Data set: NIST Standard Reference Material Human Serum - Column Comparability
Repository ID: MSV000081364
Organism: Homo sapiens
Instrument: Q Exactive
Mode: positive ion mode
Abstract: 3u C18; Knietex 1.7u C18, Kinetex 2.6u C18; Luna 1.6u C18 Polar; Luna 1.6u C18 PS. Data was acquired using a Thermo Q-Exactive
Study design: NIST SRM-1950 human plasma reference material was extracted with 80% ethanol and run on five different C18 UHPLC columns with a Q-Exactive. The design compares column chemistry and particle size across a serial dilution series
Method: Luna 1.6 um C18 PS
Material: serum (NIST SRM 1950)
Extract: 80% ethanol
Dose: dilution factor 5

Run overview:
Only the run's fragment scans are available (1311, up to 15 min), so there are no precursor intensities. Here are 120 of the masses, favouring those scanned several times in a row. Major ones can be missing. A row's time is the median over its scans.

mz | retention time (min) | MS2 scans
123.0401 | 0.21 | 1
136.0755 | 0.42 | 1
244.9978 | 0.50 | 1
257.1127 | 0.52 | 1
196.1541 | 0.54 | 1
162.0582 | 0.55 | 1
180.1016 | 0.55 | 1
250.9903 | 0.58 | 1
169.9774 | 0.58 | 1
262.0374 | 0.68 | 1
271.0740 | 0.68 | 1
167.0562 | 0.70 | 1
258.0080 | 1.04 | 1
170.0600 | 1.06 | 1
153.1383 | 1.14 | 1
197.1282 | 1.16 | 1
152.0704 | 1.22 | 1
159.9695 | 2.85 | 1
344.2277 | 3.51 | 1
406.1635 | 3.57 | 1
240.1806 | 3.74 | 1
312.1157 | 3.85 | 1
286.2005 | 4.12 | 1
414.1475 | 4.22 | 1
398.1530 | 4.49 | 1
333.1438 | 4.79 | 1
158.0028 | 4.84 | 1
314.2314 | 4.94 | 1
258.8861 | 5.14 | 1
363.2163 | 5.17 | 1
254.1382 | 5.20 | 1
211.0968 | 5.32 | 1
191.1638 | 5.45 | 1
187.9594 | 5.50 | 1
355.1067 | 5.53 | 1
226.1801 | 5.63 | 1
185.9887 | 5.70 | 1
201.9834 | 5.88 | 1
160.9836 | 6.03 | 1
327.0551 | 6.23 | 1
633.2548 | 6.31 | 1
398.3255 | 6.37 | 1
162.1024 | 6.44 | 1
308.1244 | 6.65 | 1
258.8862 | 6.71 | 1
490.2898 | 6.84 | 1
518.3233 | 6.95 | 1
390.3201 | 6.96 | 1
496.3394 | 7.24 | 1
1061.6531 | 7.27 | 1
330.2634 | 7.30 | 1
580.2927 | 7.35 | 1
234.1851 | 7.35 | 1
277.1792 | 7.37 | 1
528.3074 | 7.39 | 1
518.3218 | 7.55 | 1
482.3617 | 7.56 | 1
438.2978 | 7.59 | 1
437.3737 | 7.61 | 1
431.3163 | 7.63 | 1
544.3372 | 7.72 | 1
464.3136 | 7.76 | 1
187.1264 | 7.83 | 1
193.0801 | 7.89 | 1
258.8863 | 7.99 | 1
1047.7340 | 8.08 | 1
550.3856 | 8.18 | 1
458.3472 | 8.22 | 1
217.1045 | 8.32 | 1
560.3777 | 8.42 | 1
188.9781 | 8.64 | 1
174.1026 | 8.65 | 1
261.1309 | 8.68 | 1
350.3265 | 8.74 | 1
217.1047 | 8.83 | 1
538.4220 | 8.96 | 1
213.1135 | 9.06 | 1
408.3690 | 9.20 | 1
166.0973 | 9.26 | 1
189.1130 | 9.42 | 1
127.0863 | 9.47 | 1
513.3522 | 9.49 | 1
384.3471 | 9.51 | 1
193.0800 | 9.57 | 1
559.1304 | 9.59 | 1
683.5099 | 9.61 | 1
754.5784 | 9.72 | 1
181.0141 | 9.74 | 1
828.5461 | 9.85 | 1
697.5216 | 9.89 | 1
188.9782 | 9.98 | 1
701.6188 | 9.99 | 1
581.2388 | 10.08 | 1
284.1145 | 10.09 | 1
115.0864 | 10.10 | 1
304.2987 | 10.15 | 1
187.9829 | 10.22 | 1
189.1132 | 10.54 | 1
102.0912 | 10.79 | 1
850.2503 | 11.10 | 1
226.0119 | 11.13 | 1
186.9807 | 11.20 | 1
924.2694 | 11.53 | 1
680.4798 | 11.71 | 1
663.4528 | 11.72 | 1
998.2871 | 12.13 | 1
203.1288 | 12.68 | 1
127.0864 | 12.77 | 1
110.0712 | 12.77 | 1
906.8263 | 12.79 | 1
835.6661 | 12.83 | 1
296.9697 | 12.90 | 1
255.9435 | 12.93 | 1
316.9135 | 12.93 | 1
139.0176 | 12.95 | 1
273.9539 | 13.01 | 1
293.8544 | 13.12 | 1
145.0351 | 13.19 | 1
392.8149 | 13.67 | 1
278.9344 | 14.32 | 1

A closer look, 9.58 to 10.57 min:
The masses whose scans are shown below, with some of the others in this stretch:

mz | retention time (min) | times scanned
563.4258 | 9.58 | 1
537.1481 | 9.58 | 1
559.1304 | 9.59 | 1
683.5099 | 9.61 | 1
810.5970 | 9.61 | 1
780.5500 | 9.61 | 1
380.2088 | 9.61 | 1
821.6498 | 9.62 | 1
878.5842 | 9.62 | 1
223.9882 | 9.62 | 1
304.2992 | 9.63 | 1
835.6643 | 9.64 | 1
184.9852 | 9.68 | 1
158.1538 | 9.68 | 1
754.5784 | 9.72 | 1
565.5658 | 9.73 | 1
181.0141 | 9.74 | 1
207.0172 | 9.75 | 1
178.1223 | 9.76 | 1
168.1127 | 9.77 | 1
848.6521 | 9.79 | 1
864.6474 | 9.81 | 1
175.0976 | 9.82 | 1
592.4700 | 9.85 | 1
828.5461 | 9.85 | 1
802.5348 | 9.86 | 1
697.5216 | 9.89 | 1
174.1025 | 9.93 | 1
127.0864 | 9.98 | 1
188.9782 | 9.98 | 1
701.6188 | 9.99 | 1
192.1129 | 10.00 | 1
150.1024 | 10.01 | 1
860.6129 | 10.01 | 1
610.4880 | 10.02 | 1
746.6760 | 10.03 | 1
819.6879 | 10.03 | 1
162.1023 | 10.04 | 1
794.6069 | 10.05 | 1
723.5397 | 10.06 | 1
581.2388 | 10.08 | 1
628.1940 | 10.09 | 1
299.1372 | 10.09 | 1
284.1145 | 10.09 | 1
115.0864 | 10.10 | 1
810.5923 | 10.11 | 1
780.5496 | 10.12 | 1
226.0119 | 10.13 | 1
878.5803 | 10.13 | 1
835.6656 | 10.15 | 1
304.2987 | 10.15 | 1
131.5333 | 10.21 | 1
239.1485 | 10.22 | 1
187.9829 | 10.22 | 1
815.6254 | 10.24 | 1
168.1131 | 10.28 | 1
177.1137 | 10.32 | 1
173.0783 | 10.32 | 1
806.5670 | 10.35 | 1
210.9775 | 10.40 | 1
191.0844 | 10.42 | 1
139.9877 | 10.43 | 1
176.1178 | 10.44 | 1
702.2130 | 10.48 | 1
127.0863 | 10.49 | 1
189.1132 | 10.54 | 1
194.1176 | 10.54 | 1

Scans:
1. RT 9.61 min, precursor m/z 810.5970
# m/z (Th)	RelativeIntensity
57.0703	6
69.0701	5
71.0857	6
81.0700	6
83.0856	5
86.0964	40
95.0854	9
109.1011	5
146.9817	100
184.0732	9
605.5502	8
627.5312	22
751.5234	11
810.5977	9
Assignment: Best ion formula, uncertain: C46H85NO8P+. A better scan would help confirm this. Some main peaks are unassigned, so the spectrum may be mixed.

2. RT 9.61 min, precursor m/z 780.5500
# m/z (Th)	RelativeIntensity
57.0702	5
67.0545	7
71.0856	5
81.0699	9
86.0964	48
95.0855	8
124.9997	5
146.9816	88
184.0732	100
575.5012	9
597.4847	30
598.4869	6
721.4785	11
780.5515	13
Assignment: Tentatively the lipid PC 36:5 (C44H78NO8P, [M+H]+).
Assigned peaks: 780.5515 precursor; 721.4785 C41H70O8P+ (loss of C3H9N); 597.4847 C32H70O7P+ (loss of C12H9NO); 575.5012 C37H67O4+; 184.0732 C5H15NO4P+; 124.9997 C2H6O4P+; 95.0855 C7H11+; 86.0964 C5H12N+; 81.0699 C6H9+; 71.0856 C5H11+; 67.0545 C5H7+; 57.0702 C4H9+

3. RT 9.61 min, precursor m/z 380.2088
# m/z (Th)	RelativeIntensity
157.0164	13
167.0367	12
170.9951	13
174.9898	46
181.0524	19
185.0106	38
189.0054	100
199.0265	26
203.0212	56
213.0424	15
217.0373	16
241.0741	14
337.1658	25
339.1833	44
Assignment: Likely metal adduct ion.

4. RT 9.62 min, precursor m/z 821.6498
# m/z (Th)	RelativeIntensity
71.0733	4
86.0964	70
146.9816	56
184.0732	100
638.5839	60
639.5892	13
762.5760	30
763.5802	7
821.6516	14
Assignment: The ion is C46H91N2NaO6P+. Likely class: Sphingolipids.
Assigned peaks: 821.6516 precursor; 762.5760 C43H82NNaO6P+ (loss of C3H9N); 638.5839 C41H77NNaO2+ (loss of C5H14NO4P); 146.9816 C2H5NaO4P+; 86.0964 C5H12N+

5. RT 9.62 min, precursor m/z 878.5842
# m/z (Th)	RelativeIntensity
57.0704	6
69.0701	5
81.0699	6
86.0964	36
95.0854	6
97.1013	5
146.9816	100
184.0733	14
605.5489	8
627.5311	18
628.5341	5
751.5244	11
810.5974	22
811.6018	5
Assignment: No confident formula. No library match.

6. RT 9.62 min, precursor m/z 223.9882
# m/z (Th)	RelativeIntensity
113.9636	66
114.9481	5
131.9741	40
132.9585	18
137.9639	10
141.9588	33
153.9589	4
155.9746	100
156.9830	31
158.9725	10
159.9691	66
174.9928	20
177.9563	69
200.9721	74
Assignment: Likely inorganic or metal-containing ion.

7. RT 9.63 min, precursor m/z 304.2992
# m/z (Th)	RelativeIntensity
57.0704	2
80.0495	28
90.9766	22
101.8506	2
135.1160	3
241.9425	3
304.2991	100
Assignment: [M]+ of C21H38N; probably Cetylpyridinium, CCCCCCCCCCCCCCCC[n+]1ccccc1 or a near isomer. Likely class: Pyridines and derivatives.
Assigned peaks: 304.2991 precursor; 135.1160 C10H15+ (loss of C11H23N); 80.0495 C5H6N+; 57.0704 C4H9+

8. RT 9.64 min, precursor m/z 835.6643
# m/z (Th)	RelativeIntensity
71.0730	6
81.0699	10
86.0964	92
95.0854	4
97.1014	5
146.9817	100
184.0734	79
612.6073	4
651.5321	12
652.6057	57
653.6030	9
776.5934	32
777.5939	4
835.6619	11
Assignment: Likely formula C47H93N2O6P ([M+Na]+, ion C47H93N2NaO6P+). Likely class: Sphingolipids.
Assigned peaks: 835.6619 precursor; 776.5934 C44H84NNaO6P+ (loss of C3H9N); 146.9817 C2H5NaO4P+; 97.1014 C7H13+; 95.0854 C7H11+; 86.0964 C5H12N+; 81.0699 C6H9+

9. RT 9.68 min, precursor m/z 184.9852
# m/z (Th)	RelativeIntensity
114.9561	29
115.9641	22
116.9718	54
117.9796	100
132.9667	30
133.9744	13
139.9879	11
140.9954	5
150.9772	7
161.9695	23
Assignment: Likely inorganic or metal-containing ion.

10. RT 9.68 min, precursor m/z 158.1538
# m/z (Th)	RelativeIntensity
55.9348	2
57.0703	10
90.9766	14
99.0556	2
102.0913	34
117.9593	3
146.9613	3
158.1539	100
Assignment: Likely formula C9H19NO ([M+H]+, ion C9H20NO+). A better scan would help confirm this.
Assigned peaks: 158.1539 precursor; 102.0913 C5H12NO+ (loss of C4H8); 57.0703 C4H9+ (loss of C5H11NO)
Candidates for C9H19NO [M+H]+, with the chance of each: 3-methyl-N-(2-methylpropyl)butanamide, CC(C)CNC(=O)CC(C)C: 4%; N,N-dibutylformamide, CCCCN(C=O)CCCC: 4%; N-(2-methylpropyl)pentanamide, CCCCC(=O)NCC(C)C: 4%; something else: 88%

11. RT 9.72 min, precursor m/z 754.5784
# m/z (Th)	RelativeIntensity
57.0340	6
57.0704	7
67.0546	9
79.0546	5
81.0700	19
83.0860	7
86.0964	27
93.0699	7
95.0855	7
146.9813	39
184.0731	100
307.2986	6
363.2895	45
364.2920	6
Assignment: The ion is C43H81NO7P+. Likely class: Glycerophospholipids.
Assigned peaks: 363.2895 C23H39O3+; 307.2986 C21H39O+; 184.0731 C5H15NO4P+; 95.0855 C7H11+; 93.0699 C7H9+; 86.0964 C5H12N+; 83.0860 C6H11+; 81.0700 C6H9+; 79.0546 C6H7+; 67.0546 C5H7+; 57.0704 C4H9+; 57.0340 C3H5O+

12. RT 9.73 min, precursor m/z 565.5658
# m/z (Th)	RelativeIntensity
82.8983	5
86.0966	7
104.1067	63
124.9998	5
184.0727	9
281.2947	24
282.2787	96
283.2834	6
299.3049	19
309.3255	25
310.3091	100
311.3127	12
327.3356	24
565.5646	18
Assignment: [M+H]+ of C36H72N2O2; probably N-[2-(hexadecanoylamino)ethyl]octadecanamide, CCCCCCCCCCCCCCCCCC(=O)NCCNC(=O)CCCCCCCCCCCCCCC or a near isomer.
Assigned peaks: 565.5646 precursor; 327.3356 C20H43N2O+; 310.3091 C20H40NO+; 309.3255 C20H41N2+; 299.3049 C18H39N2O+; 282.2787 C18H36NO+; 281.2947 C18H37N2+; 104.1067 C5H14NO+; 86.0966 C5H12N+

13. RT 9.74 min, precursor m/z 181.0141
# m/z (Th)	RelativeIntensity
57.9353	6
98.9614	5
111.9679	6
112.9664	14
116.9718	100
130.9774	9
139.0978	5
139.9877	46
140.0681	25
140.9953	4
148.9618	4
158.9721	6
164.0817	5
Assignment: Likely inorganic or metal-containing ion.

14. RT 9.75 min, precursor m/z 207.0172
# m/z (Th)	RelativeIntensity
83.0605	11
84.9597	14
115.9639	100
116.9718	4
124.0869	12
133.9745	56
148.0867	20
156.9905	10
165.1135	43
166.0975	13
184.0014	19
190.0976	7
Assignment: No confident formula. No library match.

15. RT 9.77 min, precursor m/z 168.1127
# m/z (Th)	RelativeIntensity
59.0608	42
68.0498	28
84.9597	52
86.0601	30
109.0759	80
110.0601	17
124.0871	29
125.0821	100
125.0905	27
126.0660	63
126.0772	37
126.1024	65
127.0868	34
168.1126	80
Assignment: The ion is C8H14N3O+.
Assigned peaks: 168.1126 precursor; 127.0868 C6H11N2O+ (loss of C2H3N); 126.1024 C6H12N3+ (loss of C2H2O); 126.0660 C5H8N3O+ (loss of C3H6); 124.0871 C6H10N3+ (loss of C2H4O); 110.0601 C6H8NO+ (loss of C2H6N2); 109.0759 C6H9N2+ (loss of C2H5NO); 86.0601 C4H8NO+ (loss of C4H6N2); 68.0498 C4H6N+ (loss of C4H8N2O); 59.0608 C2H7N2+ (loss of C6H7NO)

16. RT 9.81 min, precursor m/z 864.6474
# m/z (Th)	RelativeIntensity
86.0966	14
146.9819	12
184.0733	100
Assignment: Likely formula C50H90NO8P ([M+H]+, ion C50H91NO8P+). Likely class: Glycerophospholipids.
Assigned peaks: 184.0733 C5H15NO4P+; 86.0966 C5H12N+

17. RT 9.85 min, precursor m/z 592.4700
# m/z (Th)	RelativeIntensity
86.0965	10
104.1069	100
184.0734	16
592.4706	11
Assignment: Lipid LPC O-24:1 (C32H66NO6P, [M+H]+); chains and positions are not fixed.
Assigned peaks: 592.4706 precursor; 184.0734 C5H15NO4P+; 104.1069 C5H14NO+; 86.0965 C5H12N+

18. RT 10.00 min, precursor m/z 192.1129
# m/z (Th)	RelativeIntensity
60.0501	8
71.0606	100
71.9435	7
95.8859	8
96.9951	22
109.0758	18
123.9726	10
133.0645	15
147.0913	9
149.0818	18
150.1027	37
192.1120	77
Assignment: Likely formula C10H13N3O ([M+H]+, ion C10H14N3O+).
Assigned peaks: 192.1120 precursor; 150.1027 C8H12N3+ (loss of C2H2O); 147.0913 C9H11N2+ (loss of CH3NO); 133.0645 C9H9O+ (loss of CH5N3); 109.0758 C6H9N2+ (loss of C4H5NO); 71.0606 C3H7N2+ (loss of C7H7NO)

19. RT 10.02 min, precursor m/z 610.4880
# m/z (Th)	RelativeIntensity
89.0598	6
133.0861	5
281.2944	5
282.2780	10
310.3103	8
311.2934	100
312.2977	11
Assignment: [M+NH4]+ of C32H64O9; a weak lead is CCCCCCCCCCCCCCCCCC(=O)OCCOCCOCCOCCOCCOCCOCCO or something close to it. Likely class: Fatty Acyls.
Assigned peaks: 311.2934 C20H39O2+; 310.3103 C20H40NO+; 282.2780 C18H36NO+

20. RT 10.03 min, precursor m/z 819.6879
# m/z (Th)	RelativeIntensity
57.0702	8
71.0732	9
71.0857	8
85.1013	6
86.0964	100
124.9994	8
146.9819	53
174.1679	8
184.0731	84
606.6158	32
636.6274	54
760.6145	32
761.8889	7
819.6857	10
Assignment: Mass differences fit C3H9N to 760.6145. No confident formula. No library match.

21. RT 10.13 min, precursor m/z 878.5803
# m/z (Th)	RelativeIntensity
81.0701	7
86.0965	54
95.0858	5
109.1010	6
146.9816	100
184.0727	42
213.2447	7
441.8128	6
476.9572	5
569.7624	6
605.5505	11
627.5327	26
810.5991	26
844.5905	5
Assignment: No confident formula. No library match.

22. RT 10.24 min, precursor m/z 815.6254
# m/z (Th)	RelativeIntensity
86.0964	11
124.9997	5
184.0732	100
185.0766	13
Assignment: Best ion formula, uncertain: C45H88N2O8P+. Another ion of the same compound would help confirm this.
Assigned peaks: 184.0732 C5H15NO4P+; 124.9997 C2H6O4P+; 86.0964 C5H12N+

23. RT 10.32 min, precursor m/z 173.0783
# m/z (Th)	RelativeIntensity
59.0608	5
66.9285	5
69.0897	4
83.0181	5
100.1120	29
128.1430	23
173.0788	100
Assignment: No confident formula. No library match.

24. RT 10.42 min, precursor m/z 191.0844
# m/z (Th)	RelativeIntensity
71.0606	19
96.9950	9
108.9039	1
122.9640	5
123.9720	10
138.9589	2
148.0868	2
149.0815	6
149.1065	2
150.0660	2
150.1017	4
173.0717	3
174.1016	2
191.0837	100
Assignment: No confident formula. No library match.

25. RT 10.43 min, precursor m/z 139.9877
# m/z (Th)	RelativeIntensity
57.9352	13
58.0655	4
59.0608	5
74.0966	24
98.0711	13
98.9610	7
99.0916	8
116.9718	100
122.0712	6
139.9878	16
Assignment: Likely nickel adduct ion: NiC4H6N2+.

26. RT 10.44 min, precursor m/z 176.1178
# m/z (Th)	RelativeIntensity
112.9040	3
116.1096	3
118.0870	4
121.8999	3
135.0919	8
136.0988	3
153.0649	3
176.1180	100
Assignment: Best ion formula, uncertain: C10H14N3+.

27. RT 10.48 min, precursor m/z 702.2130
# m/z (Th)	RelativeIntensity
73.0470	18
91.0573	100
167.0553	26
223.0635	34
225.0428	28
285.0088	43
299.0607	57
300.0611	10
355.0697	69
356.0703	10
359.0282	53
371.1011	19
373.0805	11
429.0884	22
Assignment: Likely siloxane background ion.

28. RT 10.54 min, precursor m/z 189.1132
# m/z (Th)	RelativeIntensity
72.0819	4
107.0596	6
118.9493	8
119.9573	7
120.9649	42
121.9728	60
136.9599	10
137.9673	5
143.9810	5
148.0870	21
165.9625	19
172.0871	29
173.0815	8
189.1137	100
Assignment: Likely inorganic or metal-containing ion.

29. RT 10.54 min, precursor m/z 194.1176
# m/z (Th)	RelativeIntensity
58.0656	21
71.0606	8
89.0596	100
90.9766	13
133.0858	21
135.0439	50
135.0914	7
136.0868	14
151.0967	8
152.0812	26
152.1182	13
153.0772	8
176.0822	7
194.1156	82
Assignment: Mass differences fit C3H9N to 135.0439. No confident formula. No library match.

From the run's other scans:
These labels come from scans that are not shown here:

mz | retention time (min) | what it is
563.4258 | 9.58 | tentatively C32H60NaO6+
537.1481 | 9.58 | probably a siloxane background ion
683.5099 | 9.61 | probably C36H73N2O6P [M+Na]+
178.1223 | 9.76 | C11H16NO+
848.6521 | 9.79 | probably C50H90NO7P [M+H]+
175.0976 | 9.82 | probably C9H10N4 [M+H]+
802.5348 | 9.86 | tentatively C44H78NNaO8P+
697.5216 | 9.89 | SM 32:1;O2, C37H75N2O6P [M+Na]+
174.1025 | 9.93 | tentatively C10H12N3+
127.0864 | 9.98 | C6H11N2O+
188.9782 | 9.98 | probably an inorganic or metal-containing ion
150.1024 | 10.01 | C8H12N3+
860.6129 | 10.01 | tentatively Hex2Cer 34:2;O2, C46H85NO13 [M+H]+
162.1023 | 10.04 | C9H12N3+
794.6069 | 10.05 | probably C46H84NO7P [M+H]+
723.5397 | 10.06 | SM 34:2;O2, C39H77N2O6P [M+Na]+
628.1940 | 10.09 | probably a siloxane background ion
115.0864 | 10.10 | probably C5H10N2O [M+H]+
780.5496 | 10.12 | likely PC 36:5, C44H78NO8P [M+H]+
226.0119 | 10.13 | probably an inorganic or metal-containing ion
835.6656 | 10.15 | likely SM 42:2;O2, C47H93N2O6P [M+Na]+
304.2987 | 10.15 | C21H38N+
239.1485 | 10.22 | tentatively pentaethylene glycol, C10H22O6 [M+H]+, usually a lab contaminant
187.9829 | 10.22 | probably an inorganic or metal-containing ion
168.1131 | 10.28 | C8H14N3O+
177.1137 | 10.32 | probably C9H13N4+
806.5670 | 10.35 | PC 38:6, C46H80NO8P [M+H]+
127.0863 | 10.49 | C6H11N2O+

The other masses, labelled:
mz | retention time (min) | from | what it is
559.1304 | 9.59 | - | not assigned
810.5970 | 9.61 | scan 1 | tentatively C46H85NO8P+ (the spectrum may be mixed)
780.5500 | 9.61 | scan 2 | tentatively PC 36:5, C44H78NO8P [M+H]+
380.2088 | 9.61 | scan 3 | probably a metal adduct ion
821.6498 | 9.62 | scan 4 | C46H91N2NaO6P+
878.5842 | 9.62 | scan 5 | not assigned
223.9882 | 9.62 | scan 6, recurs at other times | probably an inorganic or metal-containing ion (perhaps background, or a peak's tail)
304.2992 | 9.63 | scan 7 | likely Cetylpyridinium or an isomer, C21H38N [M]+, usually a lab contaminant
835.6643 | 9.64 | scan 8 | probably C47H93N2O6P [M+Na]+
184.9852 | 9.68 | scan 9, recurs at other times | probably an inorganic or metal-containing ion (perhaps background, or a peak's tail)
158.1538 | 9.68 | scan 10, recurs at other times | probably C9H19NO [M+H]+ (perhaps background, or a peak's tail)
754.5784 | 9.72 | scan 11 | C43H81NO7P+
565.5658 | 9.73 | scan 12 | likely N-[2-(hexadecanoylamino)ethyl]octadecanamide or an isomer, C36H72N2O2 [M+H]+, usually a lab contaminant
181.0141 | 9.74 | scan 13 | probably an inorganic or metal-containing ion
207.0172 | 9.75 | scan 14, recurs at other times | not assigned (perhaps background, or a peak's tail)
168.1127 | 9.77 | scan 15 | C8H14N3O+
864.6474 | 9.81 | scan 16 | probably C50H90NO8P [M+H]+
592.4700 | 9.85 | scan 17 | LPC O-24:1, C32H66NO6P [M+H]+
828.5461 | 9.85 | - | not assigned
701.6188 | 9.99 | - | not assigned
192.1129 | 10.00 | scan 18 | probably C10H13N3O [M+H]+
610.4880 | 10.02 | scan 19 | tentatively CCCCCCCCCCCCCCCCCC(=O)OCCOCCOCCOCCOCCOCCOCCO or an isomer, C32H64O9 [M+NH4]+, usually a lab contaminant
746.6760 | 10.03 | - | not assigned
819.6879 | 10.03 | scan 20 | not assigned
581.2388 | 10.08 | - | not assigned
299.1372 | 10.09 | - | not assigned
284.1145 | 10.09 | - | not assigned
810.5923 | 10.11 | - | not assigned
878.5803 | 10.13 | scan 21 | not assigned
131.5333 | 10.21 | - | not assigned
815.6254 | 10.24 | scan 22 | tentatively C45H88N2O8P+
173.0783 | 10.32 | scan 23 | not assigned
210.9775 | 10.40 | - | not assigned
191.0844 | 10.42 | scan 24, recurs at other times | not assigned (perhaps background, or a peak's tail)
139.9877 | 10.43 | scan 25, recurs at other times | probably a nickel adduct ion (perhaps background, or a peak's tail)
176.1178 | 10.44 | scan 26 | tentatively C10H14N3+
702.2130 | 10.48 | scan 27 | probably a siloxane background ion
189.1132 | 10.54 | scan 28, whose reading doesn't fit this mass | not assigned
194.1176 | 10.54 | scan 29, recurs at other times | not assigned (perhaps background, or a peak's tail)